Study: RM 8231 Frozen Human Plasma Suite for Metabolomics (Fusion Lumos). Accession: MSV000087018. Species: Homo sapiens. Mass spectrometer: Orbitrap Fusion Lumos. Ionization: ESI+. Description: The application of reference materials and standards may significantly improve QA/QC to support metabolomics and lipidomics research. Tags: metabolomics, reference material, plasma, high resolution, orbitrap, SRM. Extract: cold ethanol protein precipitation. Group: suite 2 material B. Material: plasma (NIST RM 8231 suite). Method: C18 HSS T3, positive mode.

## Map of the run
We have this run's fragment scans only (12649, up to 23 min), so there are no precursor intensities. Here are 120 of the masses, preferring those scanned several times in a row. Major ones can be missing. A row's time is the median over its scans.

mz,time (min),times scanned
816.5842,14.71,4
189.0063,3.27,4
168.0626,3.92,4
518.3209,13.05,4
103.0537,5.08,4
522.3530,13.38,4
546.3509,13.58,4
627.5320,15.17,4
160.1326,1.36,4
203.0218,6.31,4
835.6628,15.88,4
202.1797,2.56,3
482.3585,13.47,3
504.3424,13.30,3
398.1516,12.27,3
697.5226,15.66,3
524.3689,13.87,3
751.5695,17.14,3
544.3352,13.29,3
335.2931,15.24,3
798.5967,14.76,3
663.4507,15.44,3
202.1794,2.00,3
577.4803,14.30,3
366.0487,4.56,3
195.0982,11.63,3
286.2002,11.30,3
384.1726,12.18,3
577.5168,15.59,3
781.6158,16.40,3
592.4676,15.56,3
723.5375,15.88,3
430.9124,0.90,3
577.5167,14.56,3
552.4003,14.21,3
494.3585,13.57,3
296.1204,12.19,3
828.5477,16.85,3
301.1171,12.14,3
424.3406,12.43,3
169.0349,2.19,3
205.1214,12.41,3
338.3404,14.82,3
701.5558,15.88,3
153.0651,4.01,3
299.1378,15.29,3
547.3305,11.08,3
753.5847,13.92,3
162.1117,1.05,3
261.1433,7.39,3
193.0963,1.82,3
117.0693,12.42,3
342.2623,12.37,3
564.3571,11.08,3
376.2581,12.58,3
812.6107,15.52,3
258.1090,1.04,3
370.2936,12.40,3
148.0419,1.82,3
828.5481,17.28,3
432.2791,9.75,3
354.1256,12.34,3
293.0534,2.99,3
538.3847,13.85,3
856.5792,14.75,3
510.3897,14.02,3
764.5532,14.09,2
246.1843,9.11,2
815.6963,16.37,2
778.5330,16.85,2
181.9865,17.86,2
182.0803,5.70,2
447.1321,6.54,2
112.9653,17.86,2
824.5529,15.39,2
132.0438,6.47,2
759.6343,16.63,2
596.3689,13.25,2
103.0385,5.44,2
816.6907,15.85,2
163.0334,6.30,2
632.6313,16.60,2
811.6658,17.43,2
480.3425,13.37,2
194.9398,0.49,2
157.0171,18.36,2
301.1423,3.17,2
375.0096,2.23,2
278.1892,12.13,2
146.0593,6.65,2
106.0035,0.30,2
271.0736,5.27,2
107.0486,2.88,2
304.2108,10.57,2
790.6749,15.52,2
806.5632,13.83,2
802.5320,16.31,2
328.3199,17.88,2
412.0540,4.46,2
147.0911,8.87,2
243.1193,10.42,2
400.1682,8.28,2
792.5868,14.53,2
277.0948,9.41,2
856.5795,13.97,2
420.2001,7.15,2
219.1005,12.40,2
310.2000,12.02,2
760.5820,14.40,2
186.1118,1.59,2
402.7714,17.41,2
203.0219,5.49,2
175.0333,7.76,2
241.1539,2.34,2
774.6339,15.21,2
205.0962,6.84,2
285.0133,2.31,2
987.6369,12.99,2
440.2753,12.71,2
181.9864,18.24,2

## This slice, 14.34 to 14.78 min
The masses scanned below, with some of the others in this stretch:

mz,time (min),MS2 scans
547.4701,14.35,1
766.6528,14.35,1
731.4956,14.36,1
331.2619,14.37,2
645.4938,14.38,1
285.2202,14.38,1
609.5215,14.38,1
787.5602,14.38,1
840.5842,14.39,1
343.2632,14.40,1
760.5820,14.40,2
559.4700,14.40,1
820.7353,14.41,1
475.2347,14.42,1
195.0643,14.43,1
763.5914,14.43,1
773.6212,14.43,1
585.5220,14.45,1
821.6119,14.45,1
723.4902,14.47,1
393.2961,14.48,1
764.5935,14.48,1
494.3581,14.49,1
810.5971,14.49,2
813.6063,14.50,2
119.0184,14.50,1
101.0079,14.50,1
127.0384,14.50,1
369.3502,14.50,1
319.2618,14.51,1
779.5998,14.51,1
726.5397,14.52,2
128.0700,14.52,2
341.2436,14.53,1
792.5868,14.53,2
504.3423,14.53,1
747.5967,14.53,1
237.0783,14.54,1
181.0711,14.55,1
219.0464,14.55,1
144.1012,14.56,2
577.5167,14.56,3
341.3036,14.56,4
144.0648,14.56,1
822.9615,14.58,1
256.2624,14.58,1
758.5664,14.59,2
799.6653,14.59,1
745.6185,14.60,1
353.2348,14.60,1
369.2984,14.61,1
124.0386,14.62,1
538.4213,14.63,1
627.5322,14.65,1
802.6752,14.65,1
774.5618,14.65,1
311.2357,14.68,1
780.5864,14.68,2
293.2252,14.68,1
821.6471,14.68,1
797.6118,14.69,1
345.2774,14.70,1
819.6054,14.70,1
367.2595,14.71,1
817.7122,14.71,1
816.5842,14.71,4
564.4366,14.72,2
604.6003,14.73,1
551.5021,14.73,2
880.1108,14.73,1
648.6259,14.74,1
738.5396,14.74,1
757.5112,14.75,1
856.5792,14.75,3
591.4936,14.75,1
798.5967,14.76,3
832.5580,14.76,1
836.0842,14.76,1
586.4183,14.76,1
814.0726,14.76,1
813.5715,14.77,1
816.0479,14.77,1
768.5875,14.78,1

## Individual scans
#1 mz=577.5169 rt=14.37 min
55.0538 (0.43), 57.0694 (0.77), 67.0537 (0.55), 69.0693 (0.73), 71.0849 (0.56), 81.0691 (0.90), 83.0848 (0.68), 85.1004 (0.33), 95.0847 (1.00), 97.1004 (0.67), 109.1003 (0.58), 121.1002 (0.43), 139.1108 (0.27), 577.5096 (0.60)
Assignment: DG 34:1, C37H70O5, [M+H-H2O]+ (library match). Sum composition; the individual chains are not resolved.
Assigned peaks:
577.5096 C37H69O4+ precursor
121.1002 C9H13+
109.1003 C8H13+
97.1004 C7H13+
95.0847 C7H11+
85.1004 C6H13+
83.0848 C6H11+
81.0691 C6H9+
71.0849 C5H11+
69.0693 C5H9+
67.0537 C5H7+
57.0694 C4H9+
55.0538 C4H7+

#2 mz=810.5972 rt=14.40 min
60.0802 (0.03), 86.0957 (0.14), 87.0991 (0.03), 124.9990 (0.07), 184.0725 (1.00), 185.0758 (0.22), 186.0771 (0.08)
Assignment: phosphatidylcholine; PC 38:4; C46H84NO8P; [M+H]+. Only the total of carbons and double bonds is known.
Assigned peaks:
184.0725 C5H15NO4P+
124.9990 C2H6O4P+
86.0957 C5H12N+

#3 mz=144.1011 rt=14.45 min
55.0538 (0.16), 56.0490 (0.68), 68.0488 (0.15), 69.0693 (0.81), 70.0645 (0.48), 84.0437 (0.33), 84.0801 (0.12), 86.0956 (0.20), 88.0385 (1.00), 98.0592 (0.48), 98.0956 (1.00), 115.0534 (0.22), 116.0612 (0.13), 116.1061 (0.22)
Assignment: Ion formula C7H14NO2+; adduct and structure open. Confidence 0.99.
Assigned peaks:
116.1061 C6H14NO+
98.0956 C6H12N+
98.0592 C5H8NO+
88.0385 C3H6NO2+
86.0956 C5H12N+
84.0801 C5H10N+
84.0437 C4H6NO+
70.0645 C4H8N+
69.0693 C5H9+
68.0488 C4H6N+
56.0490 C3H6N+
55.0538 C4H7+

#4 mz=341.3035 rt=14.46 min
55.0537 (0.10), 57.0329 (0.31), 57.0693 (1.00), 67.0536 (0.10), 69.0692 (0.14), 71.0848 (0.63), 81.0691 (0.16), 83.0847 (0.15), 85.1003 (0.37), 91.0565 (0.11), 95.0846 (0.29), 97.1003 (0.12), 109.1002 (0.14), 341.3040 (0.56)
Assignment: Ion formula C21H41O3+; adduct and structure open. Confidence 1.00. Class: Glycerolipids.
Assigned peaks:
341.3040 C21H41O3+ precursor
109.1002 C8H13+
97.1003 C7H13+
95.0846 C7H11+
85.1003 C6H13+
83.0847 C6H11+
81.0691 C6H9+
71.0848 C5H11+
69.0692 C5H9+
67.0536 C5H7+
57.0693 C4H9+
57.0329 C3H5O+
55.0537 C4H7+

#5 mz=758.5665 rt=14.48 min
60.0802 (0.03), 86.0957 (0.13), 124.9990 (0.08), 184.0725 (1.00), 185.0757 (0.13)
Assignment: Fragments are those of a phosphatidylcholine. Mass fits PC 34:2, C42H80NO8P, as [M+H]+. Sum composition; the individual chains are not resolved.
Assigned peaks:
184.0725 C5H15NO4P+
124.9990 C2H6O4P+
86.0957 C5H12N+

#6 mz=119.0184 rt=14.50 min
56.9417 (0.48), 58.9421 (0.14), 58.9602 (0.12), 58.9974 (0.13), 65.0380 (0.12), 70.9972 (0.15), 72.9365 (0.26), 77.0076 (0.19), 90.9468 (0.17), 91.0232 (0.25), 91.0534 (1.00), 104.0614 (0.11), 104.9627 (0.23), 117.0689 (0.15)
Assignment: Likely inorganic or metal-containing ion. This scan alone may not settle the call. Confidence 0.78.

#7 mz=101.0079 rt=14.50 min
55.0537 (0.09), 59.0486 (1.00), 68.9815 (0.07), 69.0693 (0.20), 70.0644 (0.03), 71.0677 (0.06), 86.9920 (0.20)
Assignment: Likely magnesium adduct ion: MgC2H5O3+. This scan alone may not settle the call. Confidence 0.95.

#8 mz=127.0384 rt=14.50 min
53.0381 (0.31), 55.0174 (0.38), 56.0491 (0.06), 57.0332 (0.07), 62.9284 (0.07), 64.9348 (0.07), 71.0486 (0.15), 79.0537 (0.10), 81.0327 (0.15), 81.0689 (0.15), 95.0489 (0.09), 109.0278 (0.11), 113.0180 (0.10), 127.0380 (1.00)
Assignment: Ion formula C6H7O3+; adduct and structure open. Confidence 0.99.
Assigned peaks:
127.0380 C6H7O3+ precursor
109.0278 C6H5O2+
81.0327 C5H5O+
71.0486 C4H7O+
57.0332 C3H5O+
55.0174 C3H3O+
53.0381 C4H5+

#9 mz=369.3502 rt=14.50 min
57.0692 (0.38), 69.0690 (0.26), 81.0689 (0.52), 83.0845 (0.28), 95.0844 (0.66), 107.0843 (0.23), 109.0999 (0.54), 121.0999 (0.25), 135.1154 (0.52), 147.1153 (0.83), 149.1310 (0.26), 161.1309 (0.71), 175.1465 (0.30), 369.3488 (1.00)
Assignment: Ion formula C27H45+; adduct and structure open. Confidence 1.00. Class: Steroids and steroid derivatives.
Assigned peaks:
369.3488 C27H45+ precursor
175.1465 C13H19+
161.1309 C12H17+
149.1310 C11H17+
147.1153 C11H15+
135.1154 C10H15+
121.0999 C9H13+
109.0999 C8H13+
107.0843 C8H11+
95.0844 C7H11+
83.0845 C6H11+
81.0689 C6H9+
69.0690 C5H9+
57.0692 C4H9+

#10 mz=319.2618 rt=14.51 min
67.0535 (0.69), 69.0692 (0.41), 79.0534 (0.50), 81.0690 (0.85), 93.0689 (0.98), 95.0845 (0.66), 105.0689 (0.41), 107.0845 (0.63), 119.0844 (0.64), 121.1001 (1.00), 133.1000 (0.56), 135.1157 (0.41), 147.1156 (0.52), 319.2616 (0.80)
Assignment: A weak lead: FA 20:3;O methyl ester, C21H36O3, [M+H-H2O]+. Confidence 0.74.
Assigned peaks:
319.2616 C21H35O2+ precursor
147.1156 C11H15+
135.1157 C10H15+
133.1000 C10H13+
121.1001 C9H13+
119.0844 C9H11+
107.0845 C8H11+
105.0689 C8H9+
95.0845 C7H11+
93.0689 C7H9+
81.0690 C6H9+
79.0534 C6H7+
69.0692 C5H9+
67.0535 C5H7+

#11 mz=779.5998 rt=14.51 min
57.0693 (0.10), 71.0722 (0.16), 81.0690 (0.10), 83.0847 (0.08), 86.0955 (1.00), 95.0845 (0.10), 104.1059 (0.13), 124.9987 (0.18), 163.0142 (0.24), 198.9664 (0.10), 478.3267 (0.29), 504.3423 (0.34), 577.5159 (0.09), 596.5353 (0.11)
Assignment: Fragments with one fitting formula: 104.1059 C5H14NO+, 95.0845 C7H11+, 86.0955 C5H12N+, 83.0847 C6H11+, 81.0690 C6H9+, 57.0693 C4H9+. No confident formula. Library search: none.

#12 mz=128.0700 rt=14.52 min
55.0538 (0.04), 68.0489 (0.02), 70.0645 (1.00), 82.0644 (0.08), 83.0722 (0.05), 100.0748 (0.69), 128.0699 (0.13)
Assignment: Ion formula C6H10NO2+; adduct and structure open. Confidence 0.99.
Assigned peaks:
128.0699 C6H10NO2+ precursor
100.0748 C5H10NO+
82.0644 C5H8N+
70.0645 C4H8N+
Ranked candidates for C6H9NO2 [M+H]+:
5,6,7,7a-tetrahydro-3H-pyrrolo[1,2-c][1,3]oxazol-1-one, O=C1OCN2CCCC12 (0.21)
other (0.79)

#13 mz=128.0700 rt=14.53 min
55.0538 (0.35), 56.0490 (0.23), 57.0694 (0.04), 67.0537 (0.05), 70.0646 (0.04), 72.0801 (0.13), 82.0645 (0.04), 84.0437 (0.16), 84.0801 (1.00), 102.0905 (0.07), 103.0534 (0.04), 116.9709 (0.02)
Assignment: Ion formula C6H10NO2+; adduct and structure open. Confidence 0.99.
Assigned peaks:
84.0801 C5H10N+
84.0437 C4H6NO+
72.0801 C4H10N+
70.0646 C4H8N+
67.0537 C5H7+
57.0694 C4H9+
56.0490 C3H6N+
55.0538 C4H7+

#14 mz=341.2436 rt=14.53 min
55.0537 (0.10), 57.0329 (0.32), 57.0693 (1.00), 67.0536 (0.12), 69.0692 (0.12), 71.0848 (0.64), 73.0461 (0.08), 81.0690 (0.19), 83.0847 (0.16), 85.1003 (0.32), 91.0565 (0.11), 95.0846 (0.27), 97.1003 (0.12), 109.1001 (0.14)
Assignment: Ion formula C21H34NaO2+; adduct and structure open. This ion alone may not settle the call. Confidence 0.98.
Assigned peaks:
109.1001 C8H13+
97.1003 C7H13+
95.0846 C7H11+
85.1003 C6H13+
83.0847 C6H11+
81.0690 C6H9+
71.0848 C5H11+
69.0692 C5H9+
67.0536 C5H7+
57.0693 C4H9+
57.0329 C3H5O+
55.0537 C4H7+

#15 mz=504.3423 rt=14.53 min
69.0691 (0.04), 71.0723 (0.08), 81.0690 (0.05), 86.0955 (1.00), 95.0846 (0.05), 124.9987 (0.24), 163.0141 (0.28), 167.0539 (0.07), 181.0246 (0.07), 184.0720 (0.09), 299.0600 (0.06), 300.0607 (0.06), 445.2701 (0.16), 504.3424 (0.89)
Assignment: Tentative composition C26H51NO6P+. Confidence 0.84. Class: Glycerophospholipids.
Assigned peaks:
504.3424 C26H51NO6P+ precursor
184.0720 C5H15NO4P+
181.0246 C5H10O5P+
163.0141 C5H8O4P+
124.9987 C2H6O4P+
95.0846 C7H11+
86.0955 C5H12N+
81.0690 C6H9+
69.0691 C5H9+

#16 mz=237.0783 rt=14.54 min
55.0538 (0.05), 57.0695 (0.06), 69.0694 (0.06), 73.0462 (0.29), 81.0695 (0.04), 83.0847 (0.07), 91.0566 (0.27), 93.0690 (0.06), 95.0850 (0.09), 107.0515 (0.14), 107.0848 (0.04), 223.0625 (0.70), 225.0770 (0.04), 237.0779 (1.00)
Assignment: Likely siloxane background ion. Confidence 0.95.

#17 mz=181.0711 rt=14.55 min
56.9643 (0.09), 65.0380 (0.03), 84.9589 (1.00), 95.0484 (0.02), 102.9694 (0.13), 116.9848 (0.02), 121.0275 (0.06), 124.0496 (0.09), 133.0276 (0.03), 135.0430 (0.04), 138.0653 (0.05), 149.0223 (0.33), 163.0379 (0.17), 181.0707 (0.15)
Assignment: Tentative composition C7H9N4O2+. This scan alone may not settle the call. Some main peaks are unassigned, so the spectrum may be mixed.

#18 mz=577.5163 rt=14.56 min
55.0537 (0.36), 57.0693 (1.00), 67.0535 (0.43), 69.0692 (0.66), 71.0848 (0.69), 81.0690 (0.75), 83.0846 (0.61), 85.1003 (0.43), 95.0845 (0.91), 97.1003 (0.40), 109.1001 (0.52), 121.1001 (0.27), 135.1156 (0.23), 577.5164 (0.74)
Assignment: Tentative composition C37H69O4+.
Assigned peaks:
577.5164 C37H69O4+ precursor
135.1156 C10H15+
121.1001 C9H13+
109.1001 C8H13+
97.1003 C7H13+
95.0845 C7H11+
85.1003 C6H13+
83.0846 C6H11+
81.0690 C6H9+
71.0848 C5H11+
69.0692 C5H9+
67.0535 C5H7+
57.0693 C4H9+
55.0537 C4H7+

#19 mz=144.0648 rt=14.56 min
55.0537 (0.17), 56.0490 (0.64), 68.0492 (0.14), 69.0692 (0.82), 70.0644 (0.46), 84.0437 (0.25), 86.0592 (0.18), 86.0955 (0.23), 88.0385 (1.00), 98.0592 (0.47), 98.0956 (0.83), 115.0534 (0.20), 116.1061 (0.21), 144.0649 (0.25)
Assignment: Ion formula C6H10NO3+; adduct and structure open. Confidence 0.98.
Assigned peaks:
144.0649 C6H10NO3+ precursor
98.0592 C5H8NO+
88.0385 C3H6NO2+
86.0592 C4H8NO+
84.0437 C4H6NO+
70.0644 C4H8N+
69.0692 C5H9+
68.0492 C4H6N+
56.0490 C3H6N+
55.0537 C4H7+

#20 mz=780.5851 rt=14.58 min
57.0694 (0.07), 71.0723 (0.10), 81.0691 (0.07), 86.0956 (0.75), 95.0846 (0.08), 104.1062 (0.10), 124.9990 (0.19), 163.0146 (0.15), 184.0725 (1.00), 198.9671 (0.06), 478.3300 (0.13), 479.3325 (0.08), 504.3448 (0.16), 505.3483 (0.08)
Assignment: Tentative composition C45H83NO7P+. Confidence 0.89. Class: Glycerophospholipids. This scan alone may not settle the call.
Assigned peaks:
184.0725 C5H15NO4P+
163.0146 C5H8O4P+
124.9990 C2H6O4P+
104.1062 C5H14NO+
95.0846 C7H11+
86.0956 C5H12N+
81.0691 C6H9+
57.0694 C4H9+

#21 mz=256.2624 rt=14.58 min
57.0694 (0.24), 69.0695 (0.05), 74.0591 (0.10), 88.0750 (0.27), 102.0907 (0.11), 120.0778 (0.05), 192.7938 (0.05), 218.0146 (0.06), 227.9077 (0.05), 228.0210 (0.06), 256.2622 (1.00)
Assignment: [M+H]+ of C16H33NO; a weak lead is Palmitamide, CCCCCCCCCCCCCCCC(N)=O or something close to it. Confidence 0.66.
Assigned peaks:
256.2622 C16H34NO+ precursor
102.0907 C5H12NO+
88.0750 C4H10NO+
74.0591 C3H8NO+
69.0695 C5H9+
57.0694 C4H9+
Ranked candidates for C16H33NO [M+H]+:
Palmitamide, CCCCCCCCCCCCCCCC(N)=O (0.49)
other (0.51)

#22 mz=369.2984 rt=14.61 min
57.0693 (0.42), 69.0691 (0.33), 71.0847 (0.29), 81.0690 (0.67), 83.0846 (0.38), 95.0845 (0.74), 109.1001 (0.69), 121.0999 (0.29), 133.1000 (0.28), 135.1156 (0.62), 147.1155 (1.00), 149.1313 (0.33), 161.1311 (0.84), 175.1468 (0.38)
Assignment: Ion formula C22H41O4+; adduct and structure open. Confidence 0.95.
Assigned peaks:
175.1468 C13H19+
161.1311 C12H17+
149.1313 C11H17+
147.1155 C11H15+
135.1156 C10H15+
133.1000 C10H13+
121.0999 C9H13+
109.1001 C8H13+
95.0845 C7H11+
83.0846 C6H11+
81.0690 C6H9+
71.0847 C5H11+
69.0691 C5H9+
57.0693 C4H9+

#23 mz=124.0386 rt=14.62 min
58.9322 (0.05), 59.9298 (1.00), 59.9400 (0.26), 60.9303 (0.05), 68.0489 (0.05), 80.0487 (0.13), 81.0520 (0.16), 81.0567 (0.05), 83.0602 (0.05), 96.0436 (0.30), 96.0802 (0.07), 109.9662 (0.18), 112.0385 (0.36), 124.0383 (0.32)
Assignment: C6H6NO2+; most likely C6H5NO2 as [M+H]+. No structure assigned.

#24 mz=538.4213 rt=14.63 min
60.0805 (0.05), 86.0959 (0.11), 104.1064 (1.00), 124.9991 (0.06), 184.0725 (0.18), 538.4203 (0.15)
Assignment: C28H61NO6P+; most likely C28H60NO6P as [M+H]+. No structure assigned. Confidence 0.88. Class: Glycerophospholipids.
Assigned peaks:
538.4203 C28H61NO6P+ precursor
184.0725 C5H15NO4P+
124.9991 C2H6O4P+
104.1064 C5H14NO+
86.0959 C5H12N+
60.0805 C3H10N+

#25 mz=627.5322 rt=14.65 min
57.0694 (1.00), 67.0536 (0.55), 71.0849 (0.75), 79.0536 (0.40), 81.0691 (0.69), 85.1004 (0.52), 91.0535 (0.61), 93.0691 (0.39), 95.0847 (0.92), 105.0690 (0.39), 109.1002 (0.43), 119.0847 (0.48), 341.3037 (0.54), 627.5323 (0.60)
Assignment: Tentative composition C41H71O4+. Confidence 0.51.
Assigned peaks:
627.5323 C41H71O4+ precursor
119.0847 C9H11+
109.1002 C8H13+
105.0690 C8H9+
95.0847 C7H11+
93.0691 C7H9+
91.0535 C7H7+
85.1004 C6H13+
81.0691 C6H9+
79.0536 C6H7+
71.0849 C5H11+
67.0536 C5H7+
57.0694 C4H9+

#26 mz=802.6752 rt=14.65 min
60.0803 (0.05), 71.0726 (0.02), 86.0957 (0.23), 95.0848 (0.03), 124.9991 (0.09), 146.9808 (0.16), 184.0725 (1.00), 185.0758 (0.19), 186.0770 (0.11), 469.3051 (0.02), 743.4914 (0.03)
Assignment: A weak lead: SM 40:2;O2, C45H89N2O6P, [M+NH4]+. This ion alone may not settle the call. Confidence 0.66.
Assigned peaks:
184.0725 C5H15NO4P+
124.9991 C2H6O4P+
86.0957 C5H12N+
60.0803 C3H10N+

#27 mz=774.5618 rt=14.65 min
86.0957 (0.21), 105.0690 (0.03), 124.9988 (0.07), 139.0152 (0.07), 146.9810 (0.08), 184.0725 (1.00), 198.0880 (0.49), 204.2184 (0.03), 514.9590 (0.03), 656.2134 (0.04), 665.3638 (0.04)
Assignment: Likely the lipid PC 34:2;O (C42H80NO9P, [M+H]+). Confidence 0.80.
Assigned peaks:
198.0880 C6H17NO4P+
184.0725 C5H15NO4P+
139.0152 C3H8O4P+
124.9988 C2H6O4P+
86.0957 C5H12N+

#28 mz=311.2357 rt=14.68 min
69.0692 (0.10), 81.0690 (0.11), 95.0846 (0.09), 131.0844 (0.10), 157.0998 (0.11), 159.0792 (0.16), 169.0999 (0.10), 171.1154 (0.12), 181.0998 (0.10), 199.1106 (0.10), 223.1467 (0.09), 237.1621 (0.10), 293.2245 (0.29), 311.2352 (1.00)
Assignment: Ion formula C22H31O+; adduct and structure open. Confidence 0.99.
Assigned peaks:
311.2352 C22H31O+ precursor
293.2245 C22H29+
237.1621 C18H21+
223.1467 C17H19+
199.1106 C14H15O+
181.0998 C14H13+
171.1154 C13H15+
169.0999 C13H13+
159.0792 C11H11O+
157.0998 C12H13+
131.0844 C10H11+
95.0846 C7H11+
81.0690 C6H9+
69.0692 C5H9+

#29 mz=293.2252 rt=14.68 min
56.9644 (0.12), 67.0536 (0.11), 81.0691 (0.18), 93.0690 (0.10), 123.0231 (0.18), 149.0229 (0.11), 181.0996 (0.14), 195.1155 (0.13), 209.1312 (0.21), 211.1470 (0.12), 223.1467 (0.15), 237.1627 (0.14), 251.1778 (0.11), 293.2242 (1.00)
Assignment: Ion formula C22H29+; adduct and structure open. This ion alone may not settle the call. Confidence 0.93.
Assigned peaks:
293.2242 C22H29+ precursor
251.1778 C19H23+
237.1627 C18H21+
223.1467 C17H19+
211.1470 C16H19+
209.1312 C16H17+
195.1155 C15H15+
181.0996 C14H13+
93.0690 C7H9+
81.0691 C6H9+
67.0536 C5H7+

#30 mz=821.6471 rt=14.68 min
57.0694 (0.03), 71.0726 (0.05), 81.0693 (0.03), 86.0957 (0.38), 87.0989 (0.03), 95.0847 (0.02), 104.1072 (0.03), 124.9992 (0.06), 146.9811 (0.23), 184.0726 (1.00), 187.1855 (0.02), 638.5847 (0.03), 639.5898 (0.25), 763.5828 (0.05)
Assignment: Ion formula C46H91N2NaO6P+; adduct and structure open. Confidence 0.94. Class: Sphingolipids.
Assigned peaks:
146.9811 C2H5NaO4P+
86.0957 C5H12N+

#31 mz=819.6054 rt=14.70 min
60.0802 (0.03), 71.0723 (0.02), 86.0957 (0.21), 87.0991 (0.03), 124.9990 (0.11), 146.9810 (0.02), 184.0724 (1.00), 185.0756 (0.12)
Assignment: A weak lead: PC O-40:7, C48H84NO7P, [M+H]+. The selected precursor is its M+1 isotope peak. Confidence 0.51.

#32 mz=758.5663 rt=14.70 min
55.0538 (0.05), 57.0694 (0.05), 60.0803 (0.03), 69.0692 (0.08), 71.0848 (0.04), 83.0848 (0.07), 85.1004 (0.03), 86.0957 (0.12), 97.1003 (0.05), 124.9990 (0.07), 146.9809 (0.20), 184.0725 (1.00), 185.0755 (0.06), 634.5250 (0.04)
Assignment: Lipid PC 34:2 (C42H80NO8P, [M+H]+); chains and positions are not fixed. Confidence 0.94.
Assigned peaks:
184.0725 C5H15NO4P+
124.9990 C2H6O4P+
97.1003 C7H13+
86.0957 C5H12N+
83.0848 C6H11+
69.0692 C5H9+
57.0694 C4H9+
55.0538 C4H7+

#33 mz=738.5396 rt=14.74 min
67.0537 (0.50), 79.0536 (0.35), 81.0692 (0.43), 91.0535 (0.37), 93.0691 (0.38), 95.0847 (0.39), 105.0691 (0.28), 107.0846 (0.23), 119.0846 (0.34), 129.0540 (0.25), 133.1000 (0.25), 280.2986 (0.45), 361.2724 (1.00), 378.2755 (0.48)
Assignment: Ion formula C42H77NO7P+; adduct and structure open. Confidence 0.99. Class: Glycerophospholipids.
Assigned peaks:
378.2755 C26H36NO+
280.2986 C19H38N+
133.1000 C10H13+
129.0540 C6H9O3+
119.0846 C9H11+
107.0846 C8H11+
105.0691 C8H9+
95.0847 C7H11+
93.0691 C7H9+
91.0535 C7H7+
81.0692 C6H9+
79.0536 C6H7+
67.0537 C5H7+

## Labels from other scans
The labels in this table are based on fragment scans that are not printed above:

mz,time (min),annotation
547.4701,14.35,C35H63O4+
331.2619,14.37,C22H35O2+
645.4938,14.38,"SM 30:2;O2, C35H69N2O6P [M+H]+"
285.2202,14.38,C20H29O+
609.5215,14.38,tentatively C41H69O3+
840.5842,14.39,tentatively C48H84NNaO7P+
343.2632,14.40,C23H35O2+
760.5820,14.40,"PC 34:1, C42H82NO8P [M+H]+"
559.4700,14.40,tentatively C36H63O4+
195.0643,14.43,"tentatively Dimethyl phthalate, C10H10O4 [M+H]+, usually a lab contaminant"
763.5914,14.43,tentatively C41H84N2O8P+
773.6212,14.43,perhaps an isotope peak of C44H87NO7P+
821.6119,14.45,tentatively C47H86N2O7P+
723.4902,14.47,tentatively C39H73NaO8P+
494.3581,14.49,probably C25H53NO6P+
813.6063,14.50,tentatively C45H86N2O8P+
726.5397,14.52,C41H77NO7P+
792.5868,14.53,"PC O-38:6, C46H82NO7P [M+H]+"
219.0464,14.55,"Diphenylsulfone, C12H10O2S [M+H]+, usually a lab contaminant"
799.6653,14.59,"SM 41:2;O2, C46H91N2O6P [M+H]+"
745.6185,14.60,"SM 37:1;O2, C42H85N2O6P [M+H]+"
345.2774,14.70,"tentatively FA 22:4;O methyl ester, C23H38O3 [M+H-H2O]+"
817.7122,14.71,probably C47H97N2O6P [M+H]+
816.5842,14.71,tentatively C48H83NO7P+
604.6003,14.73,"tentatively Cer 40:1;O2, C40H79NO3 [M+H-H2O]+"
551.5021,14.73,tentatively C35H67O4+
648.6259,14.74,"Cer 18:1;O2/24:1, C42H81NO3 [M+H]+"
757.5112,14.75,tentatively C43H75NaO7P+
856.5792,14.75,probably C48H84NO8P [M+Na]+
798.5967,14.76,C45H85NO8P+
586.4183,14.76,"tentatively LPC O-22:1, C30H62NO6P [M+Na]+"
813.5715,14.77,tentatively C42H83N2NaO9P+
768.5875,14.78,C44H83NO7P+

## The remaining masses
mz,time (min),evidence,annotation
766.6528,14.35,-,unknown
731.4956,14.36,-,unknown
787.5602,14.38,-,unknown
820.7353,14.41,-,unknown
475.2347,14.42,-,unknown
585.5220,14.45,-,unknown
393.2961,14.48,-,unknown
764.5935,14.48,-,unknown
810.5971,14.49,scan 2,"PC 38:4, C46H84NO8P [M+H]+"
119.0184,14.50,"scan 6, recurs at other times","probably an inorganic or metal-containing ion (perhaps background, or a peak's tail)"
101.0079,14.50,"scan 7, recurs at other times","probably a magnesium adduct ion (perhaps background, or a peak's tail)"
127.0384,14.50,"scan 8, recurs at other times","C6H7O3+ (perhaps background, or a peak's tail)"
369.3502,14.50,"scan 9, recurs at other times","C27H45+ (perhaps background, or a peak's tail)"
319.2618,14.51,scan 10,"tentatively FA 20:3;O methyl ester, C21H36O3 [M+H-H2O]+"
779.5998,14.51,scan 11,unknown
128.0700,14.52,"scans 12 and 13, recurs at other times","C6H10NO2+ (perhaps background, or a peak's tail)"
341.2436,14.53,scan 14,probably C21H34NaO2+
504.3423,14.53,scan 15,tentatively C26H51NO6P+
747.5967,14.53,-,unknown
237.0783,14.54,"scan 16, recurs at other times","probably a siloxane background ion (perhaps background, or a peak's tail)"
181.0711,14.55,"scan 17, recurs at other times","tentatively C7H9N4O2+ (the spectrum may be mixed) (perhaps background, or a peak's tail)"
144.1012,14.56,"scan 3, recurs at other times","C7H14NO2+ (perhaps background, or a peak's tail)"
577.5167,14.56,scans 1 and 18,"putatively DG 34:1, C37H70O5 [M+H-H2O]+"
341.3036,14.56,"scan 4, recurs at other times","C21H41O3+ (perhaps background, or a peak's tail)"
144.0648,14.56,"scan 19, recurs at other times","C6H10NO3+ (perhaps background, or a peak's tail)"
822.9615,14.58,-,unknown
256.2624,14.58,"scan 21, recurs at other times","tentatively Palmitamide or an isomer, C16H33NO [M+H]+, usually a lab contaminant (perhaps background, or a peak's tail)"
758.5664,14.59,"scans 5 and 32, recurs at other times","PC 34:2, C42H80NO8P [M+H]+ (perhaps background, or a peak's tail)"
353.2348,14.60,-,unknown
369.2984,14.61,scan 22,C22H41O4+
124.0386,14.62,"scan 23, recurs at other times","probably C6H5NO2 [M+H]+ (perhaps background, or a peak's tail)"
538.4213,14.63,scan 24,probably C28H60NO6P [M+H]+
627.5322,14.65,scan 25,tentatively C41H71O4+
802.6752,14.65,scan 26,"tentatively SM 40:2;O2, C45H89N2O6P [M+NH4]+"
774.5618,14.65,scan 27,"likely PC 34:2;O, C42H80NO9P [M+H]+"
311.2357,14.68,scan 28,C22H31O+
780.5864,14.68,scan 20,tentatively C45H83NO7P+
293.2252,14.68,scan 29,probably C22H29+
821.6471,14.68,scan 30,C46H91N2NaO6P+
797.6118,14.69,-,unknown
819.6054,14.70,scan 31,perhaps an isotope peak of C48H85NO7P+
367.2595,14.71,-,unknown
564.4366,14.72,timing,probably [M+H]+ of the molecule that gives 586.4183 (tentatively LPC O-22:1)
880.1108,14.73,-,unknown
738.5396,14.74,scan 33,C42H77NO7P+
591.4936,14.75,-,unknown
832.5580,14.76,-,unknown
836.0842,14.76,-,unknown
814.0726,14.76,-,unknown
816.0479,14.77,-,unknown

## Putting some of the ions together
- At 14.76 min, 2 masses probably come from one molecule, tentatively LPC O-22:1 (C30H62NO6P): 586.4183 [M+Na]+ and 564.4366 [M+H]+.